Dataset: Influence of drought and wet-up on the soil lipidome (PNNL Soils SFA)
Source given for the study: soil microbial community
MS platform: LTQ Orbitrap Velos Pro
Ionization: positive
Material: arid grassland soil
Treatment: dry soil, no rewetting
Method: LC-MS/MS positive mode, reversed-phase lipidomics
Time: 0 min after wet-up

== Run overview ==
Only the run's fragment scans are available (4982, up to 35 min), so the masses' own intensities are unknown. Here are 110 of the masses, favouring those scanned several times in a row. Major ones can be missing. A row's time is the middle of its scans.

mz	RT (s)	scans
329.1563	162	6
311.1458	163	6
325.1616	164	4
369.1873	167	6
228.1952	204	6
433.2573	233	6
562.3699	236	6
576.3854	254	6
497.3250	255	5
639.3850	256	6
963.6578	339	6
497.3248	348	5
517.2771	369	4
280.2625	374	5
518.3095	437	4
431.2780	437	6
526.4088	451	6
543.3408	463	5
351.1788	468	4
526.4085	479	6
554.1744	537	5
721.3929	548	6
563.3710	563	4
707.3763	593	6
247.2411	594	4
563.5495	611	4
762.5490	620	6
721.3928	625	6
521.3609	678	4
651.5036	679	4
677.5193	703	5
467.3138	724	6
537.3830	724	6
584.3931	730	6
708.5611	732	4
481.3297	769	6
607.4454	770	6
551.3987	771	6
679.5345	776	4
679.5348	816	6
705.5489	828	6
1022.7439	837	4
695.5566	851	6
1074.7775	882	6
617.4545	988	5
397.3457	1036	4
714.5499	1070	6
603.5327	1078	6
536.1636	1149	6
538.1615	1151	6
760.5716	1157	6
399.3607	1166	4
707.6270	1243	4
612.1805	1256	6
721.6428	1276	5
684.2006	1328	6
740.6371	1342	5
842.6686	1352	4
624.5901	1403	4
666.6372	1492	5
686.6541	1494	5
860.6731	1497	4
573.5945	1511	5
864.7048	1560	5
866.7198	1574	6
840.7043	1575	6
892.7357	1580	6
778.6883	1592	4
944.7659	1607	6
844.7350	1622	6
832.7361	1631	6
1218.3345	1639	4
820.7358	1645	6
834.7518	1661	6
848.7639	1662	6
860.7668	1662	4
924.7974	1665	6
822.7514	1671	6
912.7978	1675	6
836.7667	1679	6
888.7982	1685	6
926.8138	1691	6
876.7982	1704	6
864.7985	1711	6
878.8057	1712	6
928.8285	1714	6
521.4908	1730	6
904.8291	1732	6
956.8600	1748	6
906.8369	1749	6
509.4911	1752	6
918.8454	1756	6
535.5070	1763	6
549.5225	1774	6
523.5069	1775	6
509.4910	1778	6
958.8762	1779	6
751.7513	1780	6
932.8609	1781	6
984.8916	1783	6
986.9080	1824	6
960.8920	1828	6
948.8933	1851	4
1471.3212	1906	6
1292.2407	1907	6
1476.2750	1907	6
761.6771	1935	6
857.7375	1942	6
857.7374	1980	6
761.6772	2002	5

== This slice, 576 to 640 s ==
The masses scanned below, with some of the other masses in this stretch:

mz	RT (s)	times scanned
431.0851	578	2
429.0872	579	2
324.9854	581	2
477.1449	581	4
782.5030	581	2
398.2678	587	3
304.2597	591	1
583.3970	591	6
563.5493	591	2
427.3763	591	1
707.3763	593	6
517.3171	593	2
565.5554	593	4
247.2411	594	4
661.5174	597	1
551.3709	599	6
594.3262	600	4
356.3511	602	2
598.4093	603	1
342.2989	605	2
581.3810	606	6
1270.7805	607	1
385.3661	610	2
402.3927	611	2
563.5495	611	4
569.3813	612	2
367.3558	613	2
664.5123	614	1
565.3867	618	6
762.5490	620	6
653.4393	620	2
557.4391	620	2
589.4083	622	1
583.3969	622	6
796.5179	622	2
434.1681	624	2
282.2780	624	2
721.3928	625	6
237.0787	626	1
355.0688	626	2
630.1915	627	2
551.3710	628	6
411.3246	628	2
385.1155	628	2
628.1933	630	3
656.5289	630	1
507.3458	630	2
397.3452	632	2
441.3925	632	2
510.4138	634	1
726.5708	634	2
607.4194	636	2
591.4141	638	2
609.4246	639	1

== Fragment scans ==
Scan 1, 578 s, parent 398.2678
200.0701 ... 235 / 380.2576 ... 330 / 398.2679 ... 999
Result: Ion C25H36NO3+, likely [M+H]+ of C25H35NO3; structure open. Estimated probability 0.98.
Peaks: 398.2679: precursor; 380.2576: C25H34NO2+ (loss of H2O); 200.0701: C12H10NO2+ (loss of C13H26O)

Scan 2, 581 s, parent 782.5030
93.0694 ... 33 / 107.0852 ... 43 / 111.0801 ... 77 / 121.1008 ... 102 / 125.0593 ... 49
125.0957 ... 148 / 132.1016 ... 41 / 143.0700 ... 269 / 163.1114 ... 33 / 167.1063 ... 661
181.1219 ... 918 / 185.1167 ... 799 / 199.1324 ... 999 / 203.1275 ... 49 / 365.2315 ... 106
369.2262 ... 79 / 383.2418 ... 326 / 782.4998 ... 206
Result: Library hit: Dinactin; C42H68O12; [M+NH4]+; CCC1CC2CCC(O2)C(C)C(=O)OC(C)CC2CCC(O2)C(C)C(=O)OC(CC)CC2CCC(O2)C(C)C(=O)OC(C)CC2CCC(O2)C(C)C(=O)O1. Belongs to Phenylpropanoids and polyketides > Macrolides and analogues.
Peaks: 782.4998: precursor; 383.2418: C21H35O6+; 369.2262: C20H33O6+; 365.2315: C21H33O5+; 203.1275: C10H19O4+; 199.1324: C11H19O3+; 185.1167: C10H17O3+; 181.1219: C11H17O2+; 167.1063: C10H15O2+; 163.1114: C11H15O+; 143.0700: C7H11O3+; 125.0957: C8H13O+; 121.1008: C9H13+; 111.0801: C7H11O+; 93.0694: C7H9+

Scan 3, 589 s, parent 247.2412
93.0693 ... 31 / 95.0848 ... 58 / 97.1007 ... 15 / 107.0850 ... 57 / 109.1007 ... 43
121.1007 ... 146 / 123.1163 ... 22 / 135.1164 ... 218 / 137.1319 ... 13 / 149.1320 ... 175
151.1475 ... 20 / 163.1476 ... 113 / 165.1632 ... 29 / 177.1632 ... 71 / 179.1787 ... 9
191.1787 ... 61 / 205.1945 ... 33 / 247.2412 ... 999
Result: Composition C18H31+; not identified further. Estimated probability 1.00.
Peaks: 247.2412: precursor; 205.1945: C15H25+ (loss of C3H6); 191.1787: C14H23+ (loss of C4H8); 179.1787: C13H23+ (loss of C5H8); 177.1632: C13H21+ (loss of C5H10); 165.1632: C12H21+ (loss of C6H10); 163.1476: C12H19+ (loss of C6H12); 151.1475: C11H19+ (loss of C7H12); 149.1320: C11H17+ (loss of C7H14); 137.1319: C10H17+ (loss of C8H14); 135.1164: C10H15+ (loss of C8H16); 123.1163: C9H15+ (loss of C9H16); 121.1007: C9H13+ (loss of C9H18); 109.1007: C8H13+ (loss of C10H18); 107.0850: C8H11+ (loss of C10H20); 97.1007: C7H13+ (loss of C11H18); 95.0848: C7H11+ (loss of C11H20); 93.0693: C7H9+ (loss of C11H22)

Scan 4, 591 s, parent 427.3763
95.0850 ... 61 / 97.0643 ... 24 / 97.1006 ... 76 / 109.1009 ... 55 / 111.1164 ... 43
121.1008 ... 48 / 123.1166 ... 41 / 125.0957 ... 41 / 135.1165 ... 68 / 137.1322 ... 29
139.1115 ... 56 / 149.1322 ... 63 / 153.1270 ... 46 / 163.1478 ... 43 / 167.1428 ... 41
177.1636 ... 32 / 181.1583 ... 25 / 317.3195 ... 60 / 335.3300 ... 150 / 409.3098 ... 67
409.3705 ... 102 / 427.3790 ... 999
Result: Tentatively the lipid MG 23:1 (C26H50O4, [M+H]+). Estimated probability 0.53.
Peaks: 427.3790: precursor; 335.3300: C23H43O+ (loss of C3H8O3); 317.3195: C23H41+; 181.1583: C12H21O+; 177.1636: C13H21+; 167.1428: C11H19O+; 163.1478: C12H19+; 153.1270: C10H17O+; 149.1322: C11H17+; 139.1115: C9H15O+; 137.1322: C10H17+; 135.1165: C10H15+; 125.0957: C8H13O+; 123.1166: C9H15+; 121.1008: C9H13+; 111.1164: C8H15+; 109.1009: C8H13+; 97.1006: C7H13+; 97.0643: C6H9O+; 95.0850: C7H11+

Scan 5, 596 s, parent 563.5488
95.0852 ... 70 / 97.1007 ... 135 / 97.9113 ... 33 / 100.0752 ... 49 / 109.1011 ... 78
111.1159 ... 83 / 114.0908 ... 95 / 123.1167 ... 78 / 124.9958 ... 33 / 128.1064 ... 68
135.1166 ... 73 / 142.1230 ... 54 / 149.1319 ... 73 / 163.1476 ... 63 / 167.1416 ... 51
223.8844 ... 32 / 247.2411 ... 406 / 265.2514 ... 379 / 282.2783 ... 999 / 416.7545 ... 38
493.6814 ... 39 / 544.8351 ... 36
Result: Composition C36H71N2O2+; not identified further. Estimated probability 1.00. Likely class: Fatty Acyls.
Peaks: 282.2783: C18H36NO+; 265.2514: C18H33O+; 247.2411: C18H31+; 167.1416: C11H19O+; 163.1476: C12H19+; 149.1319: C11H17+; 142.1230: C8H16NO+; 135.1166: C10H15+; 128.1064: C7H14NO+; 123.1167: C9H15+; 114.0908: C6H12NO+; 111.1159: C8H15+; 109.1011: C8H13+; 100.0752: C5H10NO+; 97.1007: C7H13+; 95.0852: C7H11+

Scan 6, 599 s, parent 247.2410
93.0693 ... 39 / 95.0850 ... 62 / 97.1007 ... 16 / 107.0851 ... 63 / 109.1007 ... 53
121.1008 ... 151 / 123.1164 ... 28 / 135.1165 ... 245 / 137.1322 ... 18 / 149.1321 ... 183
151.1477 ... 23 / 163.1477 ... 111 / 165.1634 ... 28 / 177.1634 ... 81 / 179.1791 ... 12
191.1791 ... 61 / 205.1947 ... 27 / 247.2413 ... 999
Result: Composition C18H31+; not identified further. Estimated probability 1.00.
Peaks: 247.2413: precursor; 205.1947: C15H25+ (loss of C3H6); 191.1791: C14H23+ (loss of C4H8); 179.1791: C13H23+ (loss of C5H8); 177.1634: C13H21+ (loss of C5H10); 165.1634: C12H21+ (loss of C6H10); 163.1477: C12H19+ (loss of C6H12); 151.1477: C11H19+ (loss of C7H12); 149.1321: C11H17+ (loss of C7H14); 137.1322: C10H17+ (loss of C8H14); 135.1165: C10H15+ (loss of C8H16); 123.1164: C9H15+ (loss of C9H16); 121.1008: C9H13+ (loss of C9H18); 109.1007: C8H13+ (loss of C10H18); 107.0851: C8H11+ (loss of C10H20); 97.1007: C7H13+ (loss of C11H18); 95.0850: C7H11+ (loss of C11H20); 93.0693: C7H9+ (loss of C11H22)

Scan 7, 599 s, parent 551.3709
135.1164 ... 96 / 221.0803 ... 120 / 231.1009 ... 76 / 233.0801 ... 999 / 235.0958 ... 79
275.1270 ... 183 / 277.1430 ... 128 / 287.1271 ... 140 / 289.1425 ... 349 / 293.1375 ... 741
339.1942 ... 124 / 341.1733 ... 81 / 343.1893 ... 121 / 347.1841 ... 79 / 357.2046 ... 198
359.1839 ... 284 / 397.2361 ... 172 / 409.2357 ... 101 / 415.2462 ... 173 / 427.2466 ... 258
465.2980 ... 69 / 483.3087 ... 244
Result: Best ion formula, uncertain: C35H51O5+. Estimated probability 0.76.
Peaks: 483.3087: C30H43O5+ (loss of C5H8); 465.2980: C30H41O4+ (loss of C5H10O); 427.2466: C26H35O5+ (loss of C9H16); 415.2462: C25H35O5+ (loss of C10H16); 409.2357: C26H33O4+ (loss of C9H18O); 397.2361: C25H33O4+ (loss of C10H18O); 359.1839: C21H27O5+ (loss of C14H24); 357.2046: C22H29O4+ (loss of C13H22O); 347.1841: C20H27O5+; 343.1893: C21H27O4+; 341.1733: C21H25O4+; 339.1942: C22H27O3+; 293.1375: C16H21O5+; 289.1425: C17H21O4+; 287.1271: C17H19O4+; 277.1430: C16H21O4+; 275.1270: C16H19O4+; 235.0958: C13H15O4+; 233.0801: C13H13O4+; 231.1009: C14H15O3+; 221.0803: C12H13O4+; 135.1164: C10H15+

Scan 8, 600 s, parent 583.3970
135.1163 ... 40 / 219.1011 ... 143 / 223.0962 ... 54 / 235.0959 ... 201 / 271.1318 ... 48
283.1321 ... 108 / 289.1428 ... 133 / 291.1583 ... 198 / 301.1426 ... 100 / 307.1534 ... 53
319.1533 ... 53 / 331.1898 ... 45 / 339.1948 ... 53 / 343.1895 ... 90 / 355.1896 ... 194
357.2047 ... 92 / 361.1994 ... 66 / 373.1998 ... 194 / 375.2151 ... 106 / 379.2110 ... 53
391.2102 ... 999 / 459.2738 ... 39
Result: Ion C36H55O6+, likely [M+H]+ of C36H54O6; structure open. Estimated probability 0.91.
Peaks: 391.2102: C22H31O6+ (loss of C14H24); 379.2110: C21H31O6+; 375.2151: C22H31O5+; 373.1998: C22H29O5+; 361.1994: C21H29O5+; 357.2047: C22H29O4+; 355.1896: C22H27O4+; 343.1895: C21H27O4+; 339.1948: C22H27O3+; 331.1898: C20H27O4+; 319.1533: C18H23O5+; 307.1534: C17H23O5+; 301.1426: C18H21O4+; 291.1583: C17H23O4+; 289.1428: C17H21O4+; 283.1321: C18H19O3+; 271.1318: C17H19O3+; 235.0959: C13H15O4+; 223.0962: C12H15O4+; 219.1011: C13H15O3+

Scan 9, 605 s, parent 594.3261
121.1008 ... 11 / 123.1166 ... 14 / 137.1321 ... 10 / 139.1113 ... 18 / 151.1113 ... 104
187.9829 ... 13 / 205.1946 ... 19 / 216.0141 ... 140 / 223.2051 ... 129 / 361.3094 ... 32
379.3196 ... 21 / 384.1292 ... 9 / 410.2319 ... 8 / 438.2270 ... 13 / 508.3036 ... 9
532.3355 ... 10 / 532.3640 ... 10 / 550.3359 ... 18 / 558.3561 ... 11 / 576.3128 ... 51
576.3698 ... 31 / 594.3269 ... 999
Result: Mass differences fit CO2 to 550.3359. Small ions: 151.1113 C10H15O+, 139.1113 C9H15O+, 137.1321 C10H17+, 123.1166 C9H15+, 121.1008 C9H13+. No formula scored well. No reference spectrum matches.

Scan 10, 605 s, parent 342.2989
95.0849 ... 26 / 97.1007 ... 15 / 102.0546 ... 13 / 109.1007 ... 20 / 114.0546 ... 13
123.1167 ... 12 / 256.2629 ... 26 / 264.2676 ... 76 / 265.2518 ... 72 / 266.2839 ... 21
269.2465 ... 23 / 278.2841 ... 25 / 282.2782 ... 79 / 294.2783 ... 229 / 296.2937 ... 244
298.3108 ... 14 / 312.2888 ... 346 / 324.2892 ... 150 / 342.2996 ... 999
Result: Composition C20H40NO3+; not identified further. Estimated probability 0.98.
Peaks: 342.2996: precursor; 324.2892: C20H38NO2+ (loss of H2O); 312.2888: C19H38NO2+ (loss of CH2O); 298.3108: C19H40NO+ (loss of CO2); 296.2937: C19H38NO+ (loss of CH2O2); 294.2783: C19H36NO+ (loss of CH4O2); 282.2782: C18H36NO+ (loss of C2H4O2); 278.2841: C19H36N+ (loss of CH2O2 + H2O); 269.2465: C17H33O2+ (loss of C3H7NO); 266.2839: C18H36N+ (loss of C2H4O3); 265.2518: C18H33O+ (loss of C2H7NO2); 264.2676: C18H34N+ (loss of C2H6O3); 256.2629: C16H34NO+ (loss of C4H6O2); 109.1007: C8H13+; 97.1007: C7H13+; 95.0849: C7H11+

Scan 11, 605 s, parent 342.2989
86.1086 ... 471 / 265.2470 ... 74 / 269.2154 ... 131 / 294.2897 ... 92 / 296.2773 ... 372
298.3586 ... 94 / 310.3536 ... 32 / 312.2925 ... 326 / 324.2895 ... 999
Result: Composition C20H40NO3+; not identified further. Estimated probability 0.95.
Peaks: 324.2895: C20H38NO2+ (loss of H2O)

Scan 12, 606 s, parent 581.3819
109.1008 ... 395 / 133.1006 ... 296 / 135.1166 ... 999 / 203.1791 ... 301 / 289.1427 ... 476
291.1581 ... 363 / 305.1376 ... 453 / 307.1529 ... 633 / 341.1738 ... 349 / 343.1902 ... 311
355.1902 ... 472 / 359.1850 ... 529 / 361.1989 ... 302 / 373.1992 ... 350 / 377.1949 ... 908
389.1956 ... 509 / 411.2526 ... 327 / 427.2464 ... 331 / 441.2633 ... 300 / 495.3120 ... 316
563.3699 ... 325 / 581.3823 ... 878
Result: Best ion formula, uncertain: C36H53O6+. Estimated probability 0.88.
Peaks: 581.3823: precursor; 563.3699: C36H51O5+ (loss of H2O); 441.2633: C27H37O5+ (loss of C9H16O); 427.2464: C26H35O5+ (loss of C10H18O); 411.2526: C26H35O4+ (loss of C10H18O2); 389.1956: C22H29O6+ (loss of C14H24); 377.1949: C21H29O6+; 373.1992: C22H29O5+; 361.1989: C21H29O5+; 359.1850: C21H27O5+; 355.1902: C22H27O4+; 343.1902: C21H27O4+; 341.1738: C21H25O4+; 307.1529: C17H23O5+; 305.1376: C17H21O5+; 291.1581: C17H23O4+; 289.1427: C17H21O4+; 203.1791: C15H23+; 135.1166: C10H15+; 133.1006: C10H13+; 109.1008: C8H13+

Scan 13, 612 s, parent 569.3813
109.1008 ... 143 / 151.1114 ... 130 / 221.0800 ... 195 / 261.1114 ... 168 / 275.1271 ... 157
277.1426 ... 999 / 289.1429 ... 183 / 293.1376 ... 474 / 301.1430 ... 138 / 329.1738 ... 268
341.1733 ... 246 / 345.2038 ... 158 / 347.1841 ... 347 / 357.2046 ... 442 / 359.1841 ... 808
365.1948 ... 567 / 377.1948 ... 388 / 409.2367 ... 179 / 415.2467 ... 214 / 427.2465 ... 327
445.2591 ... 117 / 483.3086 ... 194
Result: Ion C35H53O6+, likely [M+H]+ of C35H52O6; structure open. Estimated probability 0.90.
Peaks: 483.3086: C30H43O5+ (loss of C5H10O); 427.2465: C26H35O5+ (loss of C9H18O); 415.2467: C25H35O5+ (loss of C10H18O); 409.2367: C26H33O4+ (loss of C9H20O2); 377.1948: C21H29O6+ (loss of C14H24); 365.1948: C20H29O6+; 359.1841: C21H27O5+; 357.2046: C22H29O4+; 347.1841: C20H27O5+; 345.2038: C21H29O4+; 341.1733: C21H25O4+; 329.1738: C20H25O4+; 301.1430: C18H21O4+; 293.1376: C16H21O5+; 289.1429: C17H21O4+; 277.1426: C16H21O4+; 275.1271: C16H19O4+; 261.1114: C15H17O4+; 221.0800: C12H13O4+; 151.1114: C10H15O+; 109.1008: C8H13+

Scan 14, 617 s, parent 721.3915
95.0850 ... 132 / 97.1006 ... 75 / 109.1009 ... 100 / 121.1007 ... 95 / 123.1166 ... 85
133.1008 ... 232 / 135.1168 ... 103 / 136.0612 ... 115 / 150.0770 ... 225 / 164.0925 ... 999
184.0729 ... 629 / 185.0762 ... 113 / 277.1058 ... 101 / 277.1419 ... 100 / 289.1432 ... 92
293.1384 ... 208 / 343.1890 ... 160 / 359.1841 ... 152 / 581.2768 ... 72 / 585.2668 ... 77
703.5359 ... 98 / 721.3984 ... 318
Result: Small ions: 164.0925 C7H10N5+, 150.0770 C6H8N5+, 136.0612 C5H6N5+, 135.1168 C10H15+, 133.1008 C10H13+, 123.1166 C9H15+, 121.1007 C9H13+, 109.1009 C8H13+, 97.1006 C7H13+, 95.0850 C7H11+. No formula scored well. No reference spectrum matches.

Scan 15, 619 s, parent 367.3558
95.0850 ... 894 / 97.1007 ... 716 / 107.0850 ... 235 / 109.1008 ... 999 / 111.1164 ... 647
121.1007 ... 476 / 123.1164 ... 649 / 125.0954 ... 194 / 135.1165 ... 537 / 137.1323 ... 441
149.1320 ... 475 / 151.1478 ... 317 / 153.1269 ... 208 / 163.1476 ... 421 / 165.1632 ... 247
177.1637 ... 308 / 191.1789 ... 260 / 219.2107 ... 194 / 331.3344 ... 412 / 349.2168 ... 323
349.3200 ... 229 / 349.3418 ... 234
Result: Ion C24H47O2+, likely [M+H]+ of C24H46O2; structure open. Estimated probability 0.92.
Peaks: 331.3344: C24H43+ (loss of 2 H2O); 191.1789: C14H23+; 177.1637: C13H21+; 165.1632: C12H21+; 163.1476: C12H19+; 153.1269: C10H17O+; 151.1478: C11H19+; 149.1320: C11H17+; 137.1323: C10H17+; 135.1165: C10H15+; 125.0954: C8H13O+; 123.1164: C9H15+; 121.1007: C9H13+; 111.1164: C8H15+; 109.1008: C8H13+; 107.0850: C8H11+; 97.1007: C7H13+; 95.0850: C7H11+

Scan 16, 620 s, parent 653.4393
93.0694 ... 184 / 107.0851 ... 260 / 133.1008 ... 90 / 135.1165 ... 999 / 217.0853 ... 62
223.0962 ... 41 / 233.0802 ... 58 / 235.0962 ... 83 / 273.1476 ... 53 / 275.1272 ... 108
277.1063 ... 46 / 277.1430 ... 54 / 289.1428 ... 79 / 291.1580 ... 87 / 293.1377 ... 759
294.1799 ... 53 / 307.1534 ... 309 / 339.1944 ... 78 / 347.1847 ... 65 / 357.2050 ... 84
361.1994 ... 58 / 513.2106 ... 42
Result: Ranked ion formulas (unconfirmed): C40H61O7+ 0.78. The first would be C40H60O7 as [M+H]+. Assuming C40H61O7+: fragment formulas: 361.1994 C21H29O5+, 357.2050 C22H29O4+, 347.1847 C20H27O5+, 339.1944 C22H27O3+, 307.1534 C17H23O5+, 293.1377 C16H21O5+, 291.1580 C17H23O4+, 289.1428 C17H21O4+, 277.1430 C16H21O4+, 277.1063 C15H17O5+, 275.1272 C16H19O4+, 273.1476 C17H21O3+, 235.0962 C13H15O4+, 233.0802 C13H13O4+, 223.0962 C12H15O4+, 217.0853 C13H13O3+, 135.1165 C10H15+, 133.1008 C10H13+, 107.0851 C8H11+, 93.0694 C7H9+. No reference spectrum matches.

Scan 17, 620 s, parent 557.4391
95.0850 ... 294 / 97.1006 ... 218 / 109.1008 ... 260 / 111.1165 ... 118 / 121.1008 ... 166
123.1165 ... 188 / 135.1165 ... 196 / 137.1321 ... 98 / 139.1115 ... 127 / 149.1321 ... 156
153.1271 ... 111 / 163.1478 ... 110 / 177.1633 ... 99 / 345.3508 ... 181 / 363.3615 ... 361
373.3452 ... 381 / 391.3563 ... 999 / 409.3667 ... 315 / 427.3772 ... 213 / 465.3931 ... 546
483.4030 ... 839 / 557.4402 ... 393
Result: Best ion formula, uncertain: C32H61O7+. Estimated probability 0.56.
Peaks: 557.4402: precursor; 483.4030: C29H55O5+ (loss of C3H6O2); 465.3931: C29H53O4+ (loss of C3H8O3); 427.3772: C26H51O4+ (loss of C6H10O3); 409.3667: C26H49O3+ (loss of C6H12O4); 391.3563: C26H47O2+ (loss of C6H14O5); 363.3615: C25H47O+ (loss of C7H14O6); 345.3508: C25H45+; 177.1633: C13H21+; 163.1478: C12H19+; 153.1271: C10H17O+; 149.1321: C11H17+; 139.1115: C9H15O+; 137.1321: C10H17+; 135.1165: C10H15+; 123.1165: C9H15+; 121.1008: C9H13+; 111.1165: C8H15+; 109.1008: C8H13+; 97.1006: C7H13+; 95.0850: C7H11+

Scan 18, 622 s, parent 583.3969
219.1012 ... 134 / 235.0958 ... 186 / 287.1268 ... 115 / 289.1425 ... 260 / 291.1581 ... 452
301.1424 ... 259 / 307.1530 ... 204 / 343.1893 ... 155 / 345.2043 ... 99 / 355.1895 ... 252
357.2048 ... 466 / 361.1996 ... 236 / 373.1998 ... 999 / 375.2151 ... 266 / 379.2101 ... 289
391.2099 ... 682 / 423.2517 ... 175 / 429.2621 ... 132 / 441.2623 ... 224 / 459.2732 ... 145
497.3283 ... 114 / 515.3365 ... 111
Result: Ion C36H55O6+, likely [M+H]+ of C36H54O6; structure open. Estimated probability 0.95.
Peaks: 515.3365: C31H47O6+ (loss of C5H8); 459.2732: C27H39O6+ (loss of C9H16); 441.2623: C27H37O5+ (loss of C9H18O); 429.2621: C26H37O5+ (loss of C10H18O); 423.2517: C27H35O4+ (loss of C9H20O2); 391.2099: C22H31O6+ (loss of C14H24); 379.2101: C21H31O6+; 375.2151: C22H31O5+; 373.1998: C22H29O5+; 361.1996: C21H29O5+; 357.2048: C22H29O4+; 355.1895: C22H27O4+; 345.2043: C21H29O4+; 343.1893: C21H27O4+; 307.1530: C17H23O5+; 301.1424: C18H21O4+; 291.1581: C17H23O4+; 289.1425: C17H21O4+; 287.1268: C17H19O4+; 235.0958: C13H15O4+; 219.1012: C13H15O3+

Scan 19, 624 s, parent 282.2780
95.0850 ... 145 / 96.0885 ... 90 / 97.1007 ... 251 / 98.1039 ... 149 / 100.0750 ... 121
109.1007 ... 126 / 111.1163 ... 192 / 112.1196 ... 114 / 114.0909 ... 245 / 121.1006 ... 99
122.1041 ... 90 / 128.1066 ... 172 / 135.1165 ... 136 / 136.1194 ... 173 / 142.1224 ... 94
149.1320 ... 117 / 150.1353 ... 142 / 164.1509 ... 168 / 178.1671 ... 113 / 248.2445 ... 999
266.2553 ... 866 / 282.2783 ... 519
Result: Composition C18H36NO+; not identified further.

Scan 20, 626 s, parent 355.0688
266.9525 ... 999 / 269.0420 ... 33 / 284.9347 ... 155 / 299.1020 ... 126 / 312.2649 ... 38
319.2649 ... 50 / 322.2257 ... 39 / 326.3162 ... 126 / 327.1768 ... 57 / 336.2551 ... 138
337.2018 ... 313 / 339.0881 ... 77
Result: Likely siloxane background ion. This scan alone may not settle the call. Estimated probability 0.93.

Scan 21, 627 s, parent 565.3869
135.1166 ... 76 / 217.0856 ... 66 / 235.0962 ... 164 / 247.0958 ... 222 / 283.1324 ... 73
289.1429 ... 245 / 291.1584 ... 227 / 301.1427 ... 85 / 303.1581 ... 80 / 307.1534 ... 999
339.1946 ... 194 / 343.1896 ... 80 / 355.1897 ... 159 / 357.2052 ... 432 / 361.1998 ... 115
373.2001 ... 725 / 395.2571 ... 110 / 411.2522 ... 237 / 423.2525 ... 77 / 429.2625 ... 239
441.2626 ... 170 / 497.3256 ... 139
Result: Best ion formula, uncertain: C36H53O5+. Estimated probability 0.88. Likely class: Prenol lipids.
Peaks: 497.3256: C31H45O5+ (loss of C5H8); 441.2626: C27H37O5+ (loss of C9H16); 429.2625: C26H37O5+ (loss of C10H16); 423.2525: C27H35O4+ (loss of C9H18O); 411.2522: C26H35O4+ (loss of C10H18O); 395.2571: C26H35O3+ (loss of C10H18O2); 373.2001: C22H29O5+ (loss of C14H24); 361.1998: C21H29O5+; 357.2052: C22H29O4+; 355.1897: C22H27O4+; 343.1896: C21H27O4+; 339.1946: C22H27O3+; 307.1534: C17H23O5+; 303.1581: C18H23O4+; 301.1427: C18H21O4+; 291.1584: C17H23O4+; 289.1429: C17H21O4+; 283.1324: C18H19O3+; 247.0958: C14H15O4+; 235.0962: C13H15O4+; 217.0856: C13H13O3+; 135.1166: C10H15+

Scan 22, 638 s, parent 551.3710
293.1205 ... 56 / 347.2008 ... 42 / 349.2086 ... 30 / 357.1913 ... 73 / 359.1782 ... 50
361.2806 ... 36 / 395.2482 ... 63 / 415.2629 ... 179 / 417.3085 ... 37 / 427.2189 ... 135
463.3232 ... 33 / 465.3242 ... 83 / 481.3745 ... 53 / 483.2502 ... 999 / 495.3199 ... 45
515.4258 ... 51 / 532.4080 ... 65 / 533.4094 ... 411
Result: Best ion formula, uncertain: C35H51O5+. This scan alone may not settle the call. Much of the strong signal is not assigned to this ion.

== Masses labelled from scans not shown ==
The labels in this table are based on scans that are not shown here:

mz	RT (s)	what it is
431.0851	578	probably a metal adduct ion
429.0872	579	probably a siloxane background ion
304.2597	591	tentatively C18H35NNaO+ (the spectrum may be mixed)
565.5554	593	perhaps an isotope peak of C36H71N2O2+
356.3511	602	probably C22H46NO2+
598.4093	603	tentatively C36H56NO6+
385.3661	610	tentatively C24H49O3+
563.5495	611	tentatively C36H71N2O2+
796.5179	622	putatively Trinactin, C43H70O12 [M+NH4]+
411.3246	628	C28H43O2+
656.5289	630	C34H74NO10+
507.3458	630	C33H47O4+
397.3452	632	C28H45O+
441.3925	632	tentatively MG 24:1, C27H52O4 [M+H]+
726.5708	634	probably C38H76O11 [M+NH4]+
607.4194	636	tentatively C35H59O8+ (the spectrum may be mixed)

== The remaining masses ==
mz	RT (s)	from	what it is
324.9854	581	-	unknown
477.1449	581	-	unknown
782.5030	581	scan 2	putatively Dinactin, C42H68O12 [M+NH4]+
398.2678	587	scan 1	probably C25H35NO3 [M+H]+
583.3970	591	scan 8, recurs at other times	probably C36H54O6 [M+H]+ (perhaps background, or a peak's tail)
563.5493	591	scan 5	C36H71N2O2+
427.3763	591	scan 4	tentatively MG 23:1, C26H50O4 [M+H]+
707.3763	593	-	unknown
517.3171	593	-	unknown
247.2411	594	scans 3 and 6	C18H31+
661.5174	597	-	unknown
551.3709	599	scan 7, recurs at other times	tentatively C35H51O5+ (perhaps background, or a peak's tail)
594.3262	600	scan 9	unknown
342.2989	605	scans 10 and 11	C20H40NO3+
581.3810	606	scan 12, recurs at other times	tentatively C36H53O6+ (perhaps background, or a peak's tail)
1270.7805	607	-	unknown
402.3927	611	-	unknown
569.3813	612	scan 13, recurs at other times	probably C35H52O6 [M+H]+ (perhaps background, or a peak's tail)
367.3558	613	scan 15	probably C24H46O2 [M+H]+
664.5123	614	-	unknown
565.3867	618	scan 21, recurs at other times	tentatively C36H53O5+ (perhaps background, or a peak's tail)
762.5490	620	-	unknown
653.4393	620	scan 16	unknown
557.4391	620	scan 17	tentatively C32H61O7+
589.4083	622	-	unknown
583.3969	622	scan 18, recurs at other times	probably C36H54O6 [M+H]+ (perhaps background, or a peak's tail)
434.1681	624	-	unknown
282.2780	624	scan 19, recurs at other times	probably C18H36NO+ (perhaps background, or a peak's tail)
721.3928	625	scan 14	unknown
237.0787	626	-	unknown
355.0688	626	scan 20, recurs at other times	probably a siloxane background ion (perhaps background, or a peak's tail)
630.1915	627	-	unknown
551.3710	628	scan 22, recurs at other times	tentatively C35H51O5+ (the spectrum may be mixed) (perhaps background, or a peak's tail)
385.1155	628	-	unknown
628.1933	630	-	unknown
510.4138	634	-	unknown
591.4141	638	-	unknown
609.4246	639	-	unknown